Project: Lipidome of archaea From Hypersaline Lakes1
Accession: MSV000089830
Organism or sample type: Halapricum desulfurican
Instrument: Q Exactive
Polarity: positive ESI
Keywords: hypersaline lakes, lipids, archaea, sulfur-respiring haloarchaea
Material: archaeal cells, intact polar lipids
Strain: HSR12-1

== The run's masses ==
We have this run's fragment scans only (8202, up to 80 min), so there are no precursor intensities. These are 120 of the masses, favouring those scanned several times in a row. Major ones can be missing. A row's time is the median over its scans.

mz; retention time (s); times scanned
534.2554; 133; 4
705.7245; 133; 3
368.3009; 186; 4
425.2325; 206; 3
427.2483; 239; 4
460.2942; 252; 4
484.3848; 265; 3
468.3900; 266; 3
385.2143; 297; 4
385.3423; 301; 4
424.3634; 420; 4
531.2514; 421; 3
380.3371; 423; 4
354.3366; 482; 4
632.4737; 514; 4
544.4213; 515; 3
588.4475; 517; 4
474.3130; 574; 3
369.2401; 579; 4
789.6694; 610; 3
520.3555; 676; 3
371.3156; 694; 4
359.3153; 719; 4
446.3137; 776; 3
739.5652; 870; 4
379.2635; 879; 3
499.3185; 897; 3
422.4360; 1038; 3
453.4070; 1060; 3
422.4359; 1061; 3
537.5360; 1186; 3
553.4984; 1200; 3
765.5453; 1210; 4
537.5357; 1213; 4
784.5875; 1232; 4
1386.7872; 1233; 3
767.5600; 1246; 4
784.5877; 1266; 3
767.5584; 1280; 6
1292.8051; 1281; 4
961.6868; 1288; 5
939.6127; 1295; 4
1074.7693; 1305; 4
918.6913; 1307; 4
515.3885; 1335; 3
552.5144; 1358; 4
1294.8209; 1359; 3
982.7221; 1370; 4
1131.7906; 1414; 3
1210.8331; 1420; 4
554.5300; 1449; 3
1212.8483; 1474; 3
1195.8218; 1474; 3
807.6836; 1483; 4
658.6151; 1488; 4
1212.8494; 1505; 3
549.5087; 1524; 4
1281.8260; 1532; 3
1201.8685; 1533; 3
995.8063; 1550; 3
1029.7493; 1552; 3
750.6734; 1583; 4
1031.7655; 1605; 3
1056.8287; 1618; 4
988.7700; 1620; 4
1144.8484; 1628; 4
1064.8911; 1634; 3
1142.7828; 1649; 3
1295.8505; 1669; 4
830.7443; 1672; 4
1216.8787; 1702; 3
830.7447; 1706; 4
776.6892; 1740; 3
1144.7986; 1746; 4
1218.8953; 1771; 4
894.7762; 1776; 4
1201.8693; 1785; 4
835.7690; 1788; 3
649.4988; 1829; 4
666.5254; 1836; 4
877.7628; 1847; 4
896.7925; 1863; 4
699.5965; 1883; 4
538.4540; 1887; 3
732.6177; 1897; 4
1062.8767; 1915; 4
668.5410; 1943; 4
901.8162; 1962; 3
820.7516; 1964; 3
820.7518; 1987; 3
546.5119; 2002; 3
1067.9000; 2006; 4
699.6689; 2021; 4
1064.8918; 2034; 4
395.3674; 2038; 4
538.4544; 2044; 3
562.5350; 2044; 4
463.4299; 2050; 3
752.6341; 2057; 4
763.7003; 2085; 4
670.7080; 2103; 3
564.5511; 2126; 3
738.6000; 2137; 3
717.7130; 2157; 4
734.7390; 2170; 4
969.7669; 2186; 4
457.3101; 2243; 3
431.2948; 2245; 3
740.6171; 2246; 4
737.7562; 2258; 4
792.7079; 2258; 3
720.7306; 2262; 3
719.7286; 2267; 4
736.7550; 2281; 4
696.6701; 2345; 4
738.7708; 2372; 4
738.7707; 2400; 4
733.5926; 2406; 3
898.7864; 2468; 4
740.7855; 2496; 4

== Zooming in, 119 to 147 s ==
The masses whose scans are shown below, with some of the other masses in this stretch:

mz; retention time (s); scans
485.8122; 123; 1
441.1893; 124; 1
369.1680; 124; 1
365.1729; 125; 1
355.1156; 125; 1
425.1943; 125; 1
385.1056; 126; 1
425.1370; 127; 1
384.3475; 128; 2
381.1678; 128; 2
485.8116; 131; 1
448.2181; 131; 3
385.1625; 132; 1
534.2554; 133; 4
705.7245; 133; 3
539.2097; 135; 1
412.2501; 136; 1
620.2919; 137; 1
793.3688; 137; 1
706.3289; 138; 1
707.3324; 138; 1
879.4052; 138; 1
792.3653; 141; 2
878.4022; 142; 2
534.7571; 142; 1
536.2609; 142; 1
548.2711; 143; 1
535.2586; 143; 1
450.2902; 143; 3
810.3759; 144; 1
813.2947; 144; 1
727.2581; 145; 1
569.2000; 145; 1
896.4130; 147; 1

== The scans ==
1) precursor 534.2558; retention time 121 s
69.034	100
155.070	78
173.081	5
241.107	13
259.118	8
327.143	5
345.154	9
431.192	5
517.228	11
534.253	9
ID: [M+NH4]+ of C24H36O12; best candidate, uncertain: CC1CC(=O)OC(C)CC(=O)OC(C)CC(=O)OC(C)CC(=O)OC(C)CC(=O)OC(C)CC(=O)O1. Estimated probability 0.53.
Ranked candidates for C24H36O12 [M+NH4]+:
  CC1CC(=O)OC(C)CC(=O)OC(C)CC(=O)OC(C)CC(=O)OC(C)CC(=O)OC(C)CC(=O)O1 0.53
  other 0.47
Assigned peaks:
  69.034 C4H5O+
  155.070 C8H11O3+
  173.081 C8H13O4+
  241.107 C12H17O5+
  431.192 C20H31O10+
  534.253 C24H40NO12+ (precursor)

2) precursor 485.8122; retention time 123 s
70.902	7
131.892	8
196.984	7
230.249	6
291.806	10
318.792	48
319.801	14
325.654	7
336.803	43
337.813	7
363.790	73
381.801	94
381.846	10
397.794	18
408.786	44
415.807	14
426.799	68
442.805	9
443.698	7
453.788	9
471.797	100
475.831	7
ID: Likely inorganic or metal-containing ion. Estimated probability 0.80.

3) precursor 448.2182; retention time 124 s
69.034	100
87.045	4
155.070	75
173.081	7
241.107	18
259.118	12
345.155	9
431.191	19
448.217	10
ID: [M+NH4]+ of C20H30O10; best candidate, uncertain: CC1CC(=O)OC(C)CC(=O)OC(C)CC(=O)OC(C)CC(=O)OC(C)CC(=O)O1. Estimated probability 0.51. Class: Carboxylic acids and derivatives.
Ranked candidates for C20H30O10 [M+NH4]+:
  CC1CC(=O)OC(C)CC(=O)OC(C)CC(=O)OC(C)CC(=O)OC(C)CC(=O)O1 0.51
  other 0.49
Assigned peaks:
  69.034 C4H5O+
  87.045 C4H7O2+
  155.070 C8H11O3+
  173.081 C8H13O4+
  448.217 C20H34NO10+ (precursor)

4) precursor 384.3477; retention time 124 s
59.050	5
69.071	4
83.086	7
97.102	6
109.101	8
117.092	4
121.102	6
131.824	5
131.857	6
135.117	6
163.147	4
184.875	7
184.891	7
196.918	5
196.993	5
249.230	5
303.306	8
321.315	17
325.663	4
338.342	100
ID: Composition C23H46NO3+; not identified further.

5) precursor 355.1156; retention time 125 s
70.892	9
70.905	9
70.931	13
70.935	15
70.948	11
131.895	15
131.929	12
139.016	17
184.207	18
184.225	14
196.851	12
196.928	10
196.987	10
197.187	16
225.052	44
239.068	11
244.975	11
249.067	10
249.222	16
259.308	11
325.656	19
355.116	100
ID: Tentative composition C18H20NaO6+.

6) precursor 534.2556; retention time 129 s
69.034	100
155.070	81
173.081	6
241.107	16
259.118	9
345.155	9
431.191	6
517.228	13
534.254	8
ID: [M+NH4]+ of C24H36O12; best candidate, uncertain: CC1CC(=O)OC(C)CC(=O)OC(C)CC(=O)OC(C)CC(=O)OC(C)CC(=O)OC(C)CC(=O)O1. Estimated probability 0.53.
Ranked candidates for C24H36O12 [M+NH4]+:
  CC1CC(=O)OC(C)CC(=O)OC(C)CC(=O)OC(C)CC(=O)OC(C)CC(=O)OC(C)CC(=O)O1 0.53
  other 0.47
Assigned peaks:
  69.034 C4H5O+
  155.070 C8H11O3+
  173.081 C8H13O4+
  534.254 C24H40NO12+ (precursor)

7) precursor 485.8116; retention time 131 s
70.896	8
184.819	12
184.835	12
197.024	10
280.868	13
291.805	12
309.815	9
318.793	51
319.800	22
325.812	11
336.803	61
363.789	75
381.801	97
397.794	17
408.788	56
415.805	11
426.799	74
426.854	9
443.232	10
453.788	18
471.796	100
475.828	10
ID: Likely inorganic or metal-containing ion. Estimated probability 0.80.

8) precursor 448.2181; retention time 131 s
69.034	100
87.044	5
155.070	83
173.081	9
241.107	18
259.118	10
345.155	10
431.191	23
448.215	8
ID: [M+NH4]+ of C20H30O10; best candidate, uncertain: CC1CC(=O)OC(C)CC(=O)OC(C)CC(=O)OC(C)CC(=O)OC(C)CC(=O)O1. Estimated probability 0.52. Class: Carboxylic acids and derivatives.
Ranked candidates for C20H30O10 [M+NH4]+:
  CC1CC(=O)OC(C)CC(=O)OC(C)CC(=O)OC(C)CC(=O)OC(C)CC(=O)O1 0.52
  other 0.48
Assigned peaks:
  69.034 C4H5O+
  87.044 C4H7O2+
  155.070 C8H11O3+
  173.081 C8H13O4+
  241.107 C12H17O5+
  345.155 C16H25O8+
  448.215 C20H34NO10+ (precursor)

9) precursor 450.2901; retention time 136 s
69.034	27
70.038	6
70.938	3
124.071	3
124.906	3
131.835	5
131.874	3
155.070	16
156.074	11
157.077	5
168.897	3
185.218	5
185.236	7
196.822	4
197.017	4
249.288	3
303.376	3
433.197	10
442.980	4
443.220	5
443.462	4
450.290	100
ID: Small ions: 157.077 C10H9N2+, 69.034 C4H5O+.

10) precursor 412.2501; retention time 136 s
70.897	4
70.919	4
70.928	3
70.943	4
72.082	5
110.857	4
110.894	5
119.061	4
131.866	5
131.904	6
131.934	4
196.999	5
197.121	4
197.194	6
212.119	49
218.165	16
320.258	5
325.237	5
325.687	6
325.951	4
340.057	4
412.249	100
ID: Small ions: 119.061 C7H7N2+, 72.082 C4H10N+.

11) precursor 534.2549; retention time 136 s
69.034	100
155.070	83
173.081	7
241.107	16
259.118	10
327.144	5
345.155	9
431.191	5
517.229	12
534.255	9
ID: [M+NH4]+ of C24H36O12; best candidate, uncertain: CC1CC(=O)OC(C)CC(=O)OC(C)CC(=O)OC(C)CC(=O)OC(C)CC(=O)OC(C)CC(=O)O1. Estimated probability 0.53.
Ranked candidates for C24H36O12 [M+NH4]+:
  CC1CC(=O)OC(C)CC(=O)OC(C)CC(=O)OC(C)CC(=O)OC(C)CC(=O)OC(C)CC(=O)O1 0.53
  other 0.47
Assigned peaks:
  69.034 C4H5O+
  155.070 C8H11O3+
  173.081 C8H13O4+
  534.255 C24H40NO12+ (precursor)

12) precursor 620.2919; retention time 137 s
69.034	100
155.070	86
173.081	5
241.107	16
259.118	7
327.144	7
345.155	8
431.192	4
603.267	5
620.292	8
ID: [M+NH4]+ of C28H42O14; best candidate, uncertain: CC1CC(=O)OC(C)CC(=O)OC(C)CC(=O)OC(C)CC(=O)OC(C)CC(=O)OC(C)CC(=O)OC(C)CC(=O)O1. Estimated probability 0.62.
Ranked candidates for C28H42O14 [M+NH4]+:
  CC1CC(=O)OC(C)CC(=O)OC(C)CC(=O)OC(C)CC(=O)OC(C)CC(=O)OC(C)CC(=O)OC(C)CC(=O)O1 0.62
  other 0.38
Assigned peaks:
  69.034 C4H5O+
  155.070 C8H11O3+
  173.081 C8H13O4+
  259.118 C12H19O6+
  431.192 C20H31O10+
  603.267 C28H43O14+ loss of NH3
  620.292 C28H46NO14+ (precursor)

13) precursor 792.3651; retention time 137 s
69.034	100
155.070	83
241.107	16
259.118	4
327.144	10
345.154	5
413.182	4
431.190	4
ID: Ion C36H58NO18+, likely [M+NH4]+ of C36H54O18; structure open. Estimated probability 0.84. Class: Carboxylic acids and derivatives.
Ranked candidates for C36H54O18 [M+NH4]+:
  CC1CC(=O)OC(C)CC(=O)OC(C)CC(=O)OC(C)CC(=O)OC(C)CC(=O)OC(C)CC(=O)OC(C)CC(=O)OC(C)CC(=O)OC(C)CC(=O)O1 (in silico) 0.14
  other 0.86
Assigned peaks:
  69.034 C4H5O+
  155.070 C8H11O3+
  241.107 C12H17O5+
  413.182 C20H29O9+

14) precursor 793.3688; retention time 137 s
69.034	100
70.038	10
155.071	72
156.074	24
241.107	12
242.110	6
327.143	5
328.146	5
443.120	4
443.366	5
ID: Ion C36H58NO18+, likely [M+NH4]+ of C36H54O18; structure open. What was isolated is the M+1 isotope of that ion. Estimated probability 0.79.

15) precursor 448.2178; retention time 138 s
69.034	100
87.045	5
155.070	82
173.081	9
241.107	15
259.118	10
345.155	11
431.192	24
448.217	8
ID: [M+NH4]+ of C20H30O10; best candidate, uncertain: CC1CC(=O)OC(C)CC(=O)OC(C)CC(=O)OC(C)CC(=O)OC(C)CC(=O)O1. Estimated probability 0.52. Class: Carboxylic acids and derivatives.
Ranked candidates for C20H30O10 [M+NH4]+:
  CC1CC(=O)OC(C)CC(=O)OC(C)CC(=O)OC(C)CC(=O)OC(C)CC(=O)O1 0.52
  other 0.48
Assigned peaks:
  69.034 C4H5O+
  87.045 C4H7O2+
  155.070 C8H11O3+
  173.081 C8H13O4+
  448.217 C20H34NO10+ (precursor)

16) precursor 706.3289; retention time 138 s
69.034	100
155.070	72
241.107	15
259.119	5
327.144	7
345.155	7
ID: [M+NH4]+ of C32H48O16; best candidate, uncertain: CC1CC(=O)OC(C)CC(=O)OC(C)CC(=O)OC(C)CC(=O)OC(C)CC(=O)OC(C)CC(=O)OC(C)CC(=O)OC(C)CC(=O)O1. Estimated probability 0.68.
Ranked candidates for C32H48O16 [M+NH4]+:
  CC1CC(=O)OC(C)CC(=O)OC(C)CC(=O)OC(C)CC(=O)OC(C)CC(=O)OC(C)CC(=O)OC(C)CC(=O)OC(C)CC(=O)O1 0.68
  other 0.32
Assigned peaks:
  69.034 C4H5O+
  155.070 C8H11O3+
  241.107 C12H17O5+
  259.119 C12H19O6+
  327.144 C16H23O7+

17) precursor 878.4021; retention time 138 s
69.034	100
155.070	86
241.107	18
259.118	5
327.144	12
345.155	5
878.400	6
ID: Ion C40H64NO20+, likely [M+NH4]+ of C40H60O20; structure open. Estimated probability 0.81.
Ranked candidates for C40H60O20 [M+NH4]+:
  CC1CC(=O)OC(C)CC(=O)OC(C)CC(=O)OC(C)CC(=O)OC(C)CC(=O)OC(C)CC(=O)OC(C)CC(=O)OC(C)CC(=O)OC(C)CC(=O)OC(C)CC(=O)O1 (in silico) 0.20
  other 0.80
Assigned peaks:
  69.034 C4H5O+
  155.070 C8H11O3+
  259.118 C12H19O6+
  345.155 C16H25O8+
  878.400 C40H64NO20+ (precursor)

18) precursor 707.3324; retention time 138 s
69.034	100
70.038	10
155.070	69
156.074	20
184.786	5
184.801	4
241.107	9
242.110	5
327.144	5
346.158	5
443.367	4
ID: [M+NH4]+ of C32H48O16; best candidate, uncertain: CC1CC(=O)OC(C)CC(=O)OC(C)CC(=O)OC(C)CC(=O)OC(C)CC(=O)OC(C)CC(=O)OC(C)CC(=O)OC(C)CC(=O)O1. What was isolated is the M+1 isotope of that ion. Estimated probability 0.62.

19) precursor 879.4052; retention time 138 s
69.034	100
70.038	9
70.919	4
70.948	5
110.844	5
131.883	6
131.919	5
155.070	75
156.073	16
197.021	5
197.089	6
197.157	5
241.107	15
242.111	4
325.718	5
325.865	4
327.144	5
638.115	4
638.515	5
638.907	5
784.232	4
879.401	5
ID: Ion C40H64NO20+, likely [M+NH4]+ of C40H60O20; structure open. What was isolated is the M+1 isotope of that ion. Estimated probability 0.77.

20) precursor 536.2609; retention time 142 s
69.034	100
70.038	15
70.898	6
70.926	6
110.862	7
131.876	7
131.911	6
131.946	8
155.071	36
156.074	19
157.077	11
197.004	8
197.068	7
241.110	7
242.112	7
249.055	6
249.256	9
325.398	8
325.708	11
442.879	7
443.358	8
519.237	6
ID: Small ions: 157.077 C10H9N2+, 155.071 C8H11O3+.

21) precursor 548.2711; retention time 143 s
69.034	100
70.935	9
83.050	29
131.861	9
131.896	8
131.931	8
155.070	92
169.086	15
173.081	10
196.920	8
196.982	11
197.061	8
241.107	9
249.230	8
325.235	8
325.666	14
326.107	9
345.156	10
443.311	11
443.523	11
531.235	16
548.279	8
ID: Small ions: 83.050 C5H7O+, 69.034 C4H5O+.

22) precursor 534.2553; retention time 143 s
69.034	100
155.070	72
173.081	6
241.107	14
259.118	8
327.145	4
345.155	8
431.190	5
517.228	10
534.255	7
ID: [M+NH4]+ of C24H36O12; best candidate, uncertain: CC1CC(=O)OC(C)CC(=O)OC(C)CC(=O)OC(C)CC(=O)OC(C)CC(=O)OC(C)CC(=O)O1. Estimated probability 0.53.
Ranked candidates for C24H36O12 [M+NH4]+:
  CC1CC(=O)OC(C)CC(=O)OC(C)CC(=O)OC(C)CC(=O)OC(C)CC(=O)OC(C)CC(=O)O1 0.53
  other 0.47
Assigned peaks:
  69.034 C4H5O+
  155.070 C8H11O3+
  173.081 C8H13O4+
  241.107 C12H17O5+
  259.118 C12H19O6+
  327.145 C16H23O7+
  345.155 C16H25O8+
  534.255 C24H40NO12+ (precursor)

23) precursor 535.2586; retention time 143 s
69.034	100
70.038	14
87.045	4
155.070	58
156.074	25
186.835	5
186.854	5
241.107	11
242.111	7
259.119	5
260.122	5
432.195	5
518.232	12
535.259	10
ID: Ion C24H40NO12+, likely [M+NH4]+ of C24H36O12; structure open. What was isolated is the M+1 isotope of that ion. Estimated probability 0.84.

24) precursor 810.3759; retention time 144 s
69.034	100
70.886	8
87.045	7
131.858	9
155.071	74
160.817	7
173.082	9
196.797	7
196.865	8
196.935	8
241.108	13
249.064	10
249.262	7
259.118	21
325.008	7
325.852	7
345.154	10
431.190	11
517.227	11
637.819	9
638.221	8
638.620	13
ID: Tentative composition C36H60NO19+. This ion alone may not settle the call. Estimated probability 0.70.
Assigned peaks:
  69.034 C4H5O+
  87.045 C4H7O2+
  155.071 C8H11O3+
  173.082 C8H13O4+
  241.108 C12H17O5+
  345.154 C26H19N+•
  431.190 C30H25NO2+•

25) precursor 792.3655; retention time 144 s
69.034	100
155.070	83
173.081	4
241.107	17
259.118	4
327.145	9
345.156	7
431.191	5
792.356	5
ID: Ion C36H58NO18+, likely [M+NH4]+ of C36H54O18; structure open. Estimated probability 0.83. Class: Carboxylic acids and derivatives.
Ranked candidates for C36H54O18 [M+NH4]+:
  CC1CC(=O)OC(C)CC(=O)OC(C)CC(=O)OC(C)CC(=O)OC(C)CC(=O)OC(C)CC(=O)OC(C)CC(=O)OC(C)CC(=O)OC(C)CC(=O)O1 (in silico) 0.14
  other 0.86
Assigned peaks:
  69.034 C4H5O+
  155.070 C8H11O3+
  173.081 C8H13O4+
  241.107 C12H17O5+
  327.145 C16H23O7+
  345.156 C16H25O8+

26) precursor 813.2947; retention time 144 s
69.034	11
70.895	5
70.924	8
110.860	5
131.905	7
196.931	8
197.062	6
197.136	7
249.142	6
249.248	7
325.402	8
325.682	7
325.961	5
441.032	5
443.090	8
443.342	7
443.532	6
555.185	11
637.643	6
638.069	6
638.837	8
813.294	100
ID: Appears at about the same time as scan 13, and together they fit one molecule, C36H54O18, as [M+NH4]+ there and [M+K]+ here. So this ion is probably C36H54KO18+.

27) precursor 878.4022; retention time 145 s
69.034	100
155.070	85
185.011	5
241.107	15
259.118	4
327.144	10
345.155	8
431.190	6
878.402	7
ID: Ion C40H64NO20+, likely [M+NH4]+ of C40H60O20; structure open. Estimated probability 0.81.
Ranked candidates for C40H60O20 [M+NH4]+:
  CC1CC(=O)OC(C)CC(=O)OC(C)CC(=O)OC(C)CC(=O)OC(C)CC(=O)OC(C)CC(=O)OC(C)CC(=O)OC(C)CC(=O)OC(C)CC(=O)OC(C)CC(=O)O1 (in silico) 0.20
  other 0.80
Assigned peaks:
  69.034 C4H5O+
  155.070 C8H11O3+
  241.107 C12H17O5+
  259.118 C12H19O6+
  345.155 C16H25O8+
  878.402 C40H64NO20+ (precursor)

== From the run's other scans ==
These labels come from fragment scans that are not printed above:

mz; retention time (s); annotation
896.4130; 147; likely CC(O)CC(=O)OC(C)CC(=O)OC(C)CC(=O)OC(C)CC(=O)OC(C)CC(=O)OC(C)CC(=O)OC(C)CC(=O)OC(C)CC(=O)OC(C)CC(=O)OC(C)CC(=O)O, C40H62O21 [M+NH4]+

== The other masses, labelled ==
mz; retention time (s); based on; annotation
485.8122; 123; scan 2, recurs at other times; probably an inorganic or metal-containing ion (perhaps background, or a peak's tail)
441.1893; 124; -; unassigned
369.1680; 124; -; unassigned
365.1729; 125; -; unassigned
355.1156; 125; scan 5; tentatively C18H20NaO6+
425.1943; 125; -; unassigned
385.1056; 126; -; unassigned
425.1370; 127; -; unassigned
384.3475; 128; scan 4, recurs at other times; probably C23H46NO3+ (perhaps background, or a peak's tail)
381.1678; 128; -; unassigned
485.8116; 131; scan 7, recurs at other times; probably an inorganic or metal-containing ion (perhaps background, or a peak's tail)
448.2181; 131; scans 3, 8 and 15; tentatively CC1CC(=O)OC(C)CC(=O)OC(C)CC(=O)OC(C)CC(=O)OC(C)CC(=O)O1, C20H30O10 [M+NH4]+, usually a lab contaminant
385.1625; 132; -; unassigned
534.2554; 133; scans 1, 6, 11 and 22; tentatively CC1CC(=O)OC(C)CC(=O)OC(C)CC(=O)OC(C)CC(=O)OC(C)CC(=O)OC(C)CC(=O)O1, C24H36O12 [M+NH4]+, usually a lab contaminant
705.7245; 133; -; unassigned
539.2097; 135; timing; probably [M+Na]+ of the molecule that gives 534.2554 (C24H36O12), usually a lab contaminant
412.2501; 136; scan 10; unassigned
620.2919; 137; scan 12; tentatively CC1CC(=O)OC(C)CC(=O)OC(C)CC(=O)OC(C)CC(=O)OC(C)CC(=O)OC(C)CC(=O)OC(C)CC(=O)O1, C28H42O14 [M+NH4]+, usually a lab contaminant
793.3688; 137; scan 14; perhaps an isotope peak of C36H58NO18+
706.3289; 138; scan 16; tentatively CC1CC(=O)OC(C)CC(=O)OC(C)CC(=O)OC(C)CC(=O)OC(C)CC(=O)OC(C)CC(=O)OC(C)CC(=O)OC(C)CC(=O)O1, C32H48O16 [M+NH4]+, usually a lab contaminant
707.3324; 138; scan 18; perhaps an isotope peak of C32H52NO16+
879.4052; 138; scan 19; perhaps an isotope peak of C40H64NO20+
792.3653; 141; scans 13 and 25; probably C36H54O18 [M+NH4]+
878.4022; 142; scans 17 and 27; probably C40H60O20 [M+NH4]+
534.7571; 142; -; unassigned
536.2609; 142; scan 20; unassigned
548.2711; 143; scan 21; unassigned
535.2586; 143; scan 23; perhaps an isotope peak of C24H40NO12+
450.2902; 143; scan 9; unassigned
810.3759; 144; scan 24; tentatively C36H60NO19+
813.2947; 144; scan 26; tentatively C36H54KO18+
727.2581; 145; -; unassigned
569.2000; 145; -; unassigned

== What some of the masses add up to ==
- At 133 s, 2 masses probably come from one molecule, tentatively CC1CC(=O)OC(C)CC(=O)OC(C)CC(=O)OC(C)CC(=O)OC(C)CC(=O)OC(C)CC(=O)O1 (C24H36O12), usually a lab contaminant: 534.2554 [M+NH4]+ and 539.2097 [M+Na]+.